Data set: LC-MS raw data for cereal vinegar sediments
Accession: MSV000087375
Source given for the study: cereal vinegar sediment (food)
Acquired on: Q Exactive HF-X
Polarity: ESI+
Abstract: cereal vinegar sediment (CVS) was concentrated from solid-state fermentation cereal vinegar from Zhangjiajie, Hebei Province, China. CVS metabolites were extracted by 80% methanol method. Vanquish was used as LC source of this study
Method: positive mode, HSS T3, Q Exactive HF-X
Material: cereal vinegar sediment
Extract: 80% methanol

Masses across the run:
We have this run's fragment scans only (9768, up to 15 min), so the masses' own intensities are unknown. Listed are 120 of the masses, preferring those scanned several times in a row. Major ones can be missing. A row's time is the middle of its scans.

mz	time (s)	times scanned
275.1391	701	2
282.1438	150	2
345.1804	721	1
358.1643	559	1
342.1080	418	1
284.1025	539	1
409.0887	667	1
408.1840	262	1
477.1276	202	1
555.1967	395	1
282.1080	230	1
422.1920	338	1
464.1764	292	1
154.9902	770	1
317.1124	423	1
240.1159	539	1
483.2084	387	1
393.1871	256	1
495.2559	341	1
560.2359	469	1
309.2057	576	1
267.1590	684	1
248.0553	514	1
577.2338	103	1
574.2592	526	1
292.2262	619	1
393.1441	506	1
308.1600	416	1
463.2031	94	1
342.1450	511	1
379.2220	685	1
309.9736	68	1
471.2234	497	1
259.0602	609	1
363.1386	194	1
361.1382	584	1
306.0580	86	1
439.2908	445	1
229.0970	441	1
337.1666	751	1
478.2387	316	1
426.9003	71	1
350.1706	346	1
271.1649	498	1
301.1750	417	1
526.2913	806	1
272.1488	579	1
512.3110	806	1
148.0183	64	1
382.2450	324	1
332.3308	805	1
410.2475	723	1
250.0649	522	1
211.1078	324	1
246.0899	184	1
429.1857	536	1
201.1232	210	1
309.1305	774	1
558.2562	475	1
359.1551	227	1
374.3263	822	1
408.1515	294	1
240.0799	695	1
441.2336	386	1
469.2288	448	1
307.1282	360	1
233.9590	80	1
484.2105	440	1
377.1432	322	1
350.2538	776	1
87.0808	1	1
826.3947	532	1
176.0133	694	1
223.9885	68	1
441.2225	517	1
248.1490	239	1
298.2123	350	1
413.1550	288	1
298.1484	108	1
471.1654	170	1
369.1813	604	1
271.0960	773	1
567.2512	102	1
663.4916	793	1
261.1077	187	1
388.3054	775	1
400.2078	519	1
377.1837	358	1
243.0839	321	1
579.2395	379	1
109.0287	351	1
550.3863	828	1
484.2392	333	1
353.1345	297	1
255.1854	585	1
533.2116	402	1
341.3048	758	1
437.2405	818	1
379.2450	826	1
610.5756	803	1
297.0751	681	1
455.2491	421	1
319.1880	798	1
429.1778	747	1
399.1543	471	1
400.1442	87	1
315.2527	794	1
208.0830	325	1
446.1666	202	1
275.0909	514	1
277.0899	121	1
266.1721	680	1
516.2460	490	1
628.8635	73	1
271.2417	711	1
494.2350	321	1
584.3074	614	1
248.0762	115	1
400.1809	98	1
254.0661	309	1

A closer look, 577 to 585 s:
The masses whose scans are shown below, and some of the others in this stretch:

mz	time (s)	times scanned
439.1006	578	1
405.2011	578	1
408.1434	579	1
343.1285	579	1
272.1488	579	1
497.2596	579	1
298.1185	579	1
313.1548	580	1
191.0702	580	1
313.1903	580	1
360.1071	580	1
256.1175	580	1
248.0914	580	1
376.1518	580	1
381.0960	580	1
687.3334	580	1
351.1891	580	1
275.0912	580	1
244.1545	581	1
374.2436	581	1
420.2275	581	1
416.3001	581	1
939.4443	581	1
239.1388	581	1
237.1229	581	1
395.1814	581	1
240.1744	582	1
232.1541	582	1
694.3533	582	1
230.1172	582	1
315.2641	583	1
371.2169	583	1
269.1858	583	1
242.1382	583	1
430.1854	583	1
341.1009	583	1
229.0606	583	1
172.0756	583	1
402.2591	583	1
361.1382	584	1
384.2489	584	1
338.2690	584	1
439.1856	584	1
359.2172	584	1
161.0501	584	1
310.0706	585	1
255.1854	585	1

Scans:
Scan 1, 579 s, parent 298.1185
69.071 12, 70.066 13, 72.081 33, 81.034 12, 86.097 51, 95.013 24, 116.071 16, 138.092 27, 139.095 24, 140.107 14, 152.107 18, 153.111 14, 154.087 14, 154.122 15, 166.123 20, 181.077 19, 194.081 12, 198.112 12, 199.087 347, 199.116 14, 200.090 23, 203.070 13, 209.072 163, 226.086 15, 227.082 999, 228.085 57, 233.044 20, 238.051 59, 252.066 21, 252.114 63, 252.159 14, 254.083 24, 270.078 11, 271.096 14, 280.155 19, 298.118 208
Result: Tentatively Cc1nc(C(=O)NC(C)C(=O)O)cc2c1[nH]c1ccccc12 (C16H15N3O3, [M+H]+).
Possible structures for C16H15N3O3 [M+H]+ (probability):
Cc1nc(C(=O)NC(C)C(=O)O)cc2c1[nH]c1ccccc12: 0.56
other: 0.44
Peaks:
298.118 precursor
252.114 C15H14N3O+
238.051 C14H8NO3+
227.082 C13H11N2O2+
209.072 C13H9N2O+
199.087 C12H11N2O+

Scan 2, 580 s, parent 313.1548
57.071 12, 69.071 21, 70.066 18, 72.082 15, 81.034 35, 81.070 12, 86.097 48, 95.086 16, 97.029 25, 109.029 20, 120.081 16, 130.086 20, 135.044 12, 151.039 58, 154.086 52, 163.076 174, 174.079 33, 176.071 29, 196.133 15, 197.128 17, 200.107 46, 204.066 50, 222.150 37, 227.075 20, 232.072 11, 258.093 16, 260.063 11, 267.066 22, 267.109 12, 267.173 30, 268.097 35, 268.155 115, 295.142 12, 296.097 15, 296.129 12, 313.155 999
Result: Best ion formula, uncertain: C18H21N2O3+.
Peaks:
313.155 precursor
296.129 C18H18NO3+
268.097 C16H14NO3+
204.066 C11H10NO3+
200.107 C13H14NO+
176.071 C10H10NO2+
174.079 C10H10N2O+•
163.076 C10H11O2+
154.086 C8H12NO2+
151.039 C8H7O3+
135.044 C8H7O2+
130.086 C6H12NO2+
120.081 C8H10N+
109.029 C6H5O2+
97.029 C5H5O2+
95.086 C7H11+
86.097 C5H12N+
81.070 C6H9+
81.034 C5H5O+
72.082 C4H10N+
70.066 C4H8N+
69.071 C5H9+
57.071 C4H9+

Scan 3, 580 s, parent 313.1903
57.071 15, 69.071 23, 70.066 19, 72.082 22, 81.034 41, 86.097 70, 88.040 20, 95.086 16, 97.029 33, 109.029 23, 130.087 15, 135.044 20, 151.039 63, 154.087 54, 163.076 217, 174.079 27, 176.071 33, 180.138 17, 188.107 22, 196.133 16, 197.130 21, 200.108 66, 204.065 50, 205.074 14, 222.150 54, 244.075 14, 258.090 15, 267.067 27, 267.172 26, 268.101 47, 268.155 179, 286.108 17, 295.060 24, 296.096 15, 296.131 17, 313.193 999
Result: Low-mass fragments fit 154.087 C8H12NO2+, 130.087 C6H12NO2+, 109.029 C6H5O2+, 97.029 C5H5O2+, 95.086 C7H11+, 88.040 C3H6NO2+, 86.097 C5H12N+, 81.034 C5H5O+, 72.082 C4H10N+, 70.066 C4H8N+, 69.071 C5H9+. Possible markers: 86.097 (leucine or isoleucine immonium).

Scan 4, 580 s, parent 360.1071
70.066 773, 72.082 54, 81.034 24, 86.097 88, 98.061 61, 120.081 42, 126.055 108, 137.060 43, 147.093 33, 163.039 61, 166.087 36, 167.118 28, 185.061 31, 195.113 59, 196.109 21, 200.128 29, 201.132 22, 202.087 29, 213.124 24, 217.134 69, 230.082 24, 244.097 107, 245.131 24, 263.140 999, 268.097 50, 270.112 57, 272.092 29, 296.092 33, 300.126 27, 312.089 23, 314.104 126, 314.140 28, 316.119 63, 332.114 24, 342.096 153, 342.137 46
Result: Neutral losses: CH2O2 to 314.104. Low-mass fragments fit 126.055 C6H8NO2+, 98.061 C5H8NO+, 86.097 C5H12N+, 72.082 C4H10N+, 70.066 C4H8N+. Possible markers: 70.066 (proline immonium).

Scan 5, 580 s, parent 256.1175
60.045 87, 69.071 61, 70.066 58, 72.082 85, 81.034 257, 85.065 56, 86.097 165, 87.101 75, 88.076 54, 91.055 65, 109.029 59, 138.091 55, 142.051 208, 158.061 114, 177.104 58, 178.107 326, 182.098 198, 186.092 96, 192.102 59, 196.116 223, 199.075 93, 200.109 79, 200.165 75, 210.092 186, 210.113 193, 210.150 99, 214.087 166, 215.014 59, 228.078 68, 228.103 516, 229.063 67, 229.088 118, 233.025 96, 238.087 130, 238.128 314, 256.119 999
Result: Best ion formula, uncertain: C12H18NO5+. This ion alone may not settle the call.

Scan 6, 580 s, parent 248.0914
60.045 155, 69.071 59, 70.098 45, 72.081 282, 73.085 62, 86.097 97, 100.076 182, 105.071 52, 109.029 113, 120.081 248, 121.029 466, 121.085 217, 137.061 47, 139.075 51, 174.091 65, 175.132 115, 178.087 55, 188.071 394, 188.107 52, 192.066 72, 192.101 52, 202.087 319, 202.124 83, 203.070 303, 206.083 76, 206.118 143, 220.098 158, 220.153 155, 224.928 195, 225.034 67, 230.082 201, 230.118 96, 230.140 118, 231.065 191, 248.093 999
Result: Ion formula C13H14NO4+; adduct and structure open.
Peaks:
248.093 precursor
231.065 C13H11O4+
230.082 C13H12NO3+
220.098 C12H14NO3+
203.070 C12H11O3+
202.087 C12H12NO2+
192.066 C10H10NO3+
188.071 C11H10NO2+
178.087 C10H12NO2+
174.091 C11H12NO+
139.075 C8H11O2+
137.061 C8H9O2+
121.029 C7H5O2+
120.081 C8H10N+
109.029 C6H5O2+
105.071 C8H9+
100.076 C5H10NO+
69.071 C5H9+
60.045 C2H6NO+

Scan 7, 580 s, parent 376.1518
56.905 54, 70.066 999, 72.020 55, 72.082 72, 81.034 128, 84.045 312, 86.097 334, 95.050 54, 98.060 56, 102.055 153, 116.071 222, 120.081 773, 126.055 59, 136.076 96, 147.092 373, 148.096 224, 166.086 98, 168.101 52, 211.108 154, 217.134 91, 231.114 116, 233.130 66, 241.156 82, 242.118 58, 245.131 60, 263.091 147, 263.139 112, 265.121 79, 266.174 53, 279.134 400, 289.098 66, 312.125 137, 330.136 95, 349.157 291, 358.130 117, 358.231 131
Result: Best ion formula, uncertain: C21H23NNaO4+.
Peaks:
312.125 C18H18NO4+
265.121 C16H18NaO2+
242.118 C15H16NO2+
168.101 C7H15NNaO2+
166.086 C9H12NO2+
136.076 C8H10NO+
126.055 C6H8NO2+
120.081 C8H10N+
116.071 C5H10NO2+
102.055 C4H8NO2+
98.060 C5H8NO+
95.050 C6H7O+
86.097 C5H12N+
84.045 C4H6NO+
81.034 C5H5O+
72.082 C4H10N+
70.066 C4H8N+

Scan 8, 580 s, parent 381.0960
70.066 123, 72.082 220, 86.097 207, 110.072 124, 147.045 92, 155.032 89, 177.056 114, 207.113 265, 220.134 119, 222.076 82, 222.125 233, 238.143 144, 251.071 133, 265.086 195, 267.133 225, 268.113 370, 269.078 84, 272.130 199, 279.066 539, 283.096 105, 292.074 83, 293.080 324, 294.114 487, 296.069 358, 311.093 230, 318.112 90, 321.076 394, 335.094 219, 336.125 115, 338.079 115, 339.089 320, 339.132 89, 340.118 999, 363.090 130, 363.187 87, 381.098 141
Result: Neutral losses: C2H4O2 to 321.076. Low-mass fragments fit 110.072 C5H8N3+, 86.097 C5H12N+, 72.082 C4H10N+, 70.066 C4H8N+. Possible markers: 86.097 (leucine or isoleucine immonium).

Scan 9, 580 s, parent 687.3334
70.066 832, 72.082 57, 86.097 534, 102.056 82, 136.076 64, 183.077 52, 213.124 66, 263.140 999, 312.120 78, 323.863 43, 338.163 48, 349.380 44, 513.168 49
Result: C33H47N6O10+; most likely C33H46N6O10 as [M+H]+. No structure assigned. Likely class: Polypeptides.
Peaks:
338.163 C18H20N5O2+
312.120 C13H18N3O6+
263.140 C14H19N2O3+
213.124 C10H17N2O3+
183.077 C8H11N2O3+
136.076 C8H10NO+
102.056 C4H8NO2+
86.097 C5H12N+
72.082 C4H10N+
70.066 C4H8N+

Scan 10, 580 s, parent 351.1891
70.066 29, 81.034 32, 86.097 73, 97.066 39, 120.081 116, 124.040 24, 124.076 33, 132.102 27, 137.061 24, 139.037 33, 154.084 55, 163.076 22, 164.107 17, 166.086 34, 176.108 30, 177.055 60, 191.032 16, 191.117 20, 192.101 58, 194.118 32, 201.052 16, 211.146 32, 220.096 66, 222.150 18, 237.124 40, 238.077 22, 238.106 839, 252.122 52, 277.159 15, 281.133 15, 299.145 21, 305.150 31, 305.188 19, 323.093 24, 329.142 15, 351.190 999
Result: Best ion formula, uncertain: C16H28N2NaO5+.
Peaks:
351.190 precursor
252.122 C11H19NNaO4+
238.106 C10H17NNaO4+
237.124 C12H17N2O3+
220.096 C10H15NNaO3+
192.101 C9H15NNaO2+
177.055 C10H9O3+
166.086 C9H12NO2+
154.084 C6H13NNaO2+
120.081 C8H10N+
97.066 C6H9O+
86.097 C5H12N+

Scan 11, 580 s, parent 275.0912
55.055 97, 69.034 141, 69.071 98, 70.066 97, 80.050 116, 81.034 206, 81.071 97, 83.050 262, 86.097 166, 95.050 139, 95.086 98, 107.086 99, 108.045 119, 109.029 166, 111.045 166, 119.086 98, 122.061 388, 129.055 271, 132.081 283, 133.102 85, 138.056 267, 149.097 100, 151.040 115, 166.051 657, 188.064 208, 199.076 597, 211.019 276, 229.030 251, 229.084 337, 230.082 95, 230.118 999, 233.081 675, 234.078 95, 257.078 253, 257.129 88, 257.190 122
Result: Neutral losses: C2H2O to 233.081. Low-mass fragments fit 149.097 C10H13O+, 138.056 C7H8NO2+, 133.102 C10H13+, 132.081 C9H10N+, 129.055 C6H9O3+, 122.061 C7H8NO+, 119.086 C9H11+, 111.045 C6H7O2+, 109.029 C6H5O2+, 108.045 C6H6NO+, 107.086 C8H11+, 95.086 C7H11+, 95.050 C6H7O+, 86.097 C5H12N+, 83.050 C5H7O+, 81.071 C6H9+, 81.034 C5H5O+, 80.050 C5H6N+, 70.066 C4H8N+, 69.071 C5H9+, 69.034 C4H5O+. Possible markers: 86.097 (leucine or isoleucine immonium).

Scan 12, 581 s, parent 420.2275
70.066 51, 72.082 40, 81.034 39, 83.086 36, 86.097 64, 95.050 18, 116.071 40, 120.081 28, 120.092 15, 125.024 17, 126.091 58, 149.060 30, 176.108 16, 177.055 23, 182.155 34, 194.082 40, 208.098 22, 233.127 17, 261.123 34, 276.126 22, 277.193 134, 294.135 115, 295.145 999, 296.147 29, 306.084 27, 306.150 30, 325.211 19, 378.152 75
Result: Best ion formula, uncertain: C25H30N3O3+.
Peaks:
295.145 C18H19N2O2+
277.193 C16H25N2O2+
194.082 C10H12NO3+
126.091 C7H12NO+
116.071 C5H10NO2+
86.097 C5H12N+
72.082 C4H10N+
70.066 C4H8N+

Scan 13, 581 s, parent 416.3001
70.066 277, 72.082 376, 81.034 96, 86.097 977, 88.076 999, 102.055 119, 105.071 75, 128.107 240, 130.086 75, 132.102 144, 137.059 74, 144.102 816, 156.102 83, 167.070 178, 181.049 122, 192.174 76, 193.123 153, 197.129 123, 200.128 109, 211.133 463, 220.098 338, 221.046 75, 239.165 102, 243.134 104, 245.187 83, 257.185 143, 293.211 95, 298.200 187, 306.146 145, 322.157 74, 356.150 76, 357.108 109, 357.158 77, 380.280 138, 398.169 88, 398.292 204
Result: C22H42NO6+; most likely C22H41NO6 as [M+H]+. No structure assigned.
Peaks:
398.292 C22H40NO5+
380.280 C22H38NO4+
239.165 C14H23O3+
220.098 C12H14NO3+
211.133 C12H19O3+
193.123 C12H17O2+
181.049 C9H9O4+
167.070 C9H11O3+
144.102 C7H14NO2+
132.102 C6H14NO2+
130.086 C6H12NO2+
128.107 C7H14NO+
105.071 C8H9+
102.055 C4H8NO2+
88.076 C4H10NO+
86.097 C5H12N+
81.034 C5H5O+
72.082 C4H10N+
70.066 C4H8N+

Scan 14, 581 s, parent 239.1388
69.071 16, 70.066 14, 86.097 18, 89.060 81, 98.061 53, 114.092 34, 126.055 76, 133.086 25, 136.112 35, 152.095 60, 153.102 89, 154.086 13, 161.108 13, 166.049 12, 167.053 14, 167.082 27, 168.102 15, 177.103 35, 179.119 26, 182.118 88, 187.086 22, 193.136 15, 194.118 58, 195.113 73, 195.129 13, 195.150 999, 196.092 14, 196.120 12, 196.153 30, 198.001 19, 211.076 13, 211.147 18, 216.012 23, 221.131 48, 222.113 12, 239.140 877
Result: Ion formula C12H19N2O3+; adduct and structure open.
Peaks:
239.140 precursor
195.150 C11H19N2O+
195.113 C10H15N2O2+
194.118 C11H16NO2+
182.118 C10H16NO2+
153.102 C8H13N2O+
126.055 C6H8NO2+
98.061 C5H8NO+

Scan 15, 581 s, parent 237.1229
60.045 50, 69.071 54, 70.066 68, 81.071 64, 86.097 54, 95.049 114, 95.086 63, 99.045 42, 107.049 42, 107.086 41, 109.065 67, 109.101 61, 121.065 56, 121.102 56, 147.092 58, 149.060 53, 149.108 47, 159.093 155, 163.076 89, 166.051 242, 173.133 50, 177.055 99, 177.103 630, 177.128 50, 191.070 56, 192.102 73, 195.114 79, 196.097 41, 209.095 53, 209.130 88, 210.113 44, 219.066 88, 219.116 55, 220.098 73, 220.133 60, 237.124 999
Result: Best ion formula, uncertain: C12H17N2O3+.
Peaks:
237.124 precursor
220.098 C12H14NO3+
210.113 C11H16NO3+
209.130 C11H17N2O2+
196.097 C10H14NO3+
195.114 C10H15N2O2+
192.102 C11H14NO2+
177.103 C10H13N2O+
177.055 C10H9O3+
166.051 C8H8NO3+
163.076 C10H11O2+
159.093 C10H11N2+
149.108 C9H13N2+
149.060 C9H9O2+
147.092 C9H11N2+
121.102 C9H13+
121.065 C8H9O+
109.101 C8H13+
109.065 C7H9O+
107.086 C8H11+
107.049 C7H7O+
99.045 C5H7O2+
95.086 C7H11+
95.049 C6H7O+
86.097 C5H12N+
81.071 C6H9+
70.066 C4H8N+
69.071 C5H9+
60.045 C2H6NO+

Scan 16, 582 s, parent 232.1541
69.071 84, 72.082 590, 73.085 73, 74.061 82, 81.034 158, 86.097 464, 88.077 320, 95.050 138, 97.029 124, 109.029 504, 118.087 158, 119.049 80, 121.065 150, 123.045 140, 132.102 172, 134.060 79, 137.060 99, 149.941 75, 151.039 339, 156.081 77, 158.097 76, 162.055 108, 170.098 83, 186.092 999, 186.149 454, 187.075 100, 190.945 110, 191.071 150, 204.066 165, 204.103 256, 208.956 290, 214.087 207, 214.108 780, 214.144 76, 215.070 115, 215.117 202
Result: Ion formula C11H22NO4+; adduct and structure open.

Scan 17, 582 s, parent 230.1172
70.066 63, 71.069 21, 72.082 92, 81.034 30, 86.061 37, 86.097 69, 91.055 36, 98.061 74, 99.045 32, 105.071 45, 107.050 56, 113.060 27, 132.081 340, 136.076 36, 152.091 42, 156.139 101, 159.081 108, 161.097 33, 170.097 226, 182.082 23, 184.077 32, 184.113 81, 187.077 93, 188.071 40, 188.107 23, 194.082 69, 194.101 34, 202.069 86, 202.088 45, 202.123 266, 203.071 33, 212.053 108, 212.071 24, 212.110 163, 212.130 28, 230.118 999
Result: Ion formula C14H16NO2+; adduct and structure open.
Possible structures for C14H15NO2 [M+H]+ (probability):
C#CCCC(=O)NC1c2ccccc2CC1O: 0.19
other: 0.81
Peaks:
230.118 precursor
202.123 C13H16NO+
202.088 C12H12NO2+
188.071 C11H10NO2+
187.077 C12H11O2+
184.113 C13H14N+
170.097 C12H12N+
161.097 C11H13O+
159.081 C11H11O+
136.076 C8H10NO+
132.081 C9H10N+
113.060 C6H9O2+
107.050 C7H7O+
105.071 C8H9+
99.045 C5H7O2+
98.061 C5H8NO+
91.055 C7H7+
86.061 C4H8NO+
81.034 C5H5O+
72.082 C4H10N+
70.066 C4H8N+

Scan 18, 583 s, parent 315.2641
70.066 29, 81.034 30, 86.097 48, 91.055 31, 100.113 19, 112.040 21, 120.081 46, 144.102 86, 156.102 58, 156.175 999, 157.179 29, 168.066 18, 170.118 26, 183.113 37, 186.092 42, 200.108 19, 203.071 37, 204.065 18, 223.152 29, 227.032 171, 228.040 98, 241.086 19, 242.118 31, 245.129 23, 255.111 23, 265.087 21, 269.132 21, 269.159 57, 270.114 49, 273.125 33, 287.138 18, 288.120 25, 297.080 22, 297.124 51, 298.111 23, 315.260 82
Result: C17H35N2O3+; most likely C17H34N2O3 as [M+H]+. No structure assigned.
Peaks:
156.175 C10H22N+
156.102 C8H14NO2+
144.102 C7H14NO2+
120.081 C8H10N+
86.097 C5H12N+

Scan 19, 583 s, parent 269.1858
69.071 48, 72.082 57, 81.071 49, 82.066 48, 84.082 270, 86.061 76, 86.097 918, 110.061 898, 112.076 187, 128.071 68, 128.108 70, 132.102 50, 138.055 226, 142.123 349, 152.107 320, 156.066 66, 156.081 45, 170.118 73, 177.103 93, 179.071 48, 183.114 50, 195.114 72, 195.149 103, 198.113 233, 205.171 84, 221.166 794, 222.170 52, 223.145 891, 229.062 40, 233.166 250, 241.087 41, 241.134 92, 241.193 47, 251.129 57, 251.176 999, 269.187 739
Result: Best ion formula, uncertain: C14H25N2O3+. This ion alone may not settle the call.
Peaks:
269.187 precursor
251.176 C14H23N2O2+
241.193 C13H25N2O2+
233.166 C14H21N2O+
223.145 C12H19N2O2+
221.166 C13H21N2O+
205.171 C13H21N2+
198.113 C10H16NO3+
195.149 C11H19N2O+
195.114 C10H15N2O2+
183.114 C9H15N2O2+
170.118 C9H16NO2+
156.081 C11H10N+
156.066 C7H10NO3+
152.107 C9H14NO+
142.123 C8H16NO+
138.055 C7H8NO2+
132.102 C6H14NO2+
128.108 C7H14NO+
128.071 C6H10NO2+
112.076 C6H10NO+
110.061 C6H8NO+
86.097 C5H12N+
86.061 C4H8NO+
84.082 C5H10N+
82.066 C5H8N+
81.071 C6H9+
72.082 C4H10N+
69.071 C5H9+

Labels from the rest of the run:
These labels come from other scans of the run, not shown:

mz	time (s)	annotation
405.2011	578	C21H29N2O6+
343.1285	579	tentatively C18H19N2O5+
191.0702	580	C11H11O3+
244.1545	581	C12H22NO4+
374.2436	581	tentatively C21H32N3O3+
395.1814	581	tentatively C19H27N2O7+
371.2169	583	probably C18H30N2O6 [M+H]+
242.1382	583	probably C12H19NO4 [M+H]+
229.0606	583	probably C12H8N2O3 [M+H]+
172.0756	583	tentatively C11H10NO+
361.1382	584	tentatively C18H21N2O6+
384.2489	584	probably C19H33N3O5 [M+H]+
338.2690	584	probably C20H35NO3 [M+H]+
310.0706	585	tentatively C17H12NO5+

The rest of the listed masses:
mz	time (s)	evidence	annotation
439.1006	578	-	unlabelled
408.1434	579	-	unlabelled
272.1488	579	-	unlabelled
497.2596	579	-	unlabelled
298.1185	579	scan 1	tentatively Cc1nc(C(=O)NC(C)C(=O)O)cc2c1[nH]c1ccccc12, C16H15N3O3 [M+H]+
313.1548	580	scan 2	tentatively C18H21N2O3+
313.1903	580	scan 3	unlabelled
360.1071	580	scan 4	unlabelled
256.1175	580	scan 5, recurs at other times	tentatively C12H18NO5+ (perhaps background, or a peak's tail)
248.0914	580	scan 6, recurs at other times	C13H14NO4+ (perhaps background, or a peak's tail)
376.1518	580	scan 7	tentatively C21H23NNaO4+
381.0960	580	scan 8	unlabelled
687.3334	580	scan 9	probably C33H46N6O10 [M+H]+
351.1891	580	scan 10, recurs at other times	tentatively C16H28N2NaO5+ (perhaps background, or a peak's tail)
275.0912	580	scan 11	unlabelled
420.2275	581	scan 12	tentatively C25H30N3O3+
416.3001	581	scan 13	probably C22H41NO6 [M+H]+
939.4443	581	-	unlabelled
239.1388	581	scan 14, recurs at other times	C12H19N2O3+ (perhaps background, or a peak's tail)
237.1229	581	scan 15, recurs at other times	tentatively C12H17N2O3+ (perhaps background, or a peak's tail)
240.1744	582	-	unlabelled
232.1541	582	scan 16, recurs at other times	probably C11H22NO4+ (perhaps background, or a peak's tail)
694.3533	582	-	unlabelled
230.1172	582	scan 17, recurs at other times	C14H16NO2+ (perhaps background, or a peak's tail)
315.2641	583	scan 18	probably C17H34N2O3 [M+H]+
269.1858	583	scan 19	tentatively C14H25N2O3+
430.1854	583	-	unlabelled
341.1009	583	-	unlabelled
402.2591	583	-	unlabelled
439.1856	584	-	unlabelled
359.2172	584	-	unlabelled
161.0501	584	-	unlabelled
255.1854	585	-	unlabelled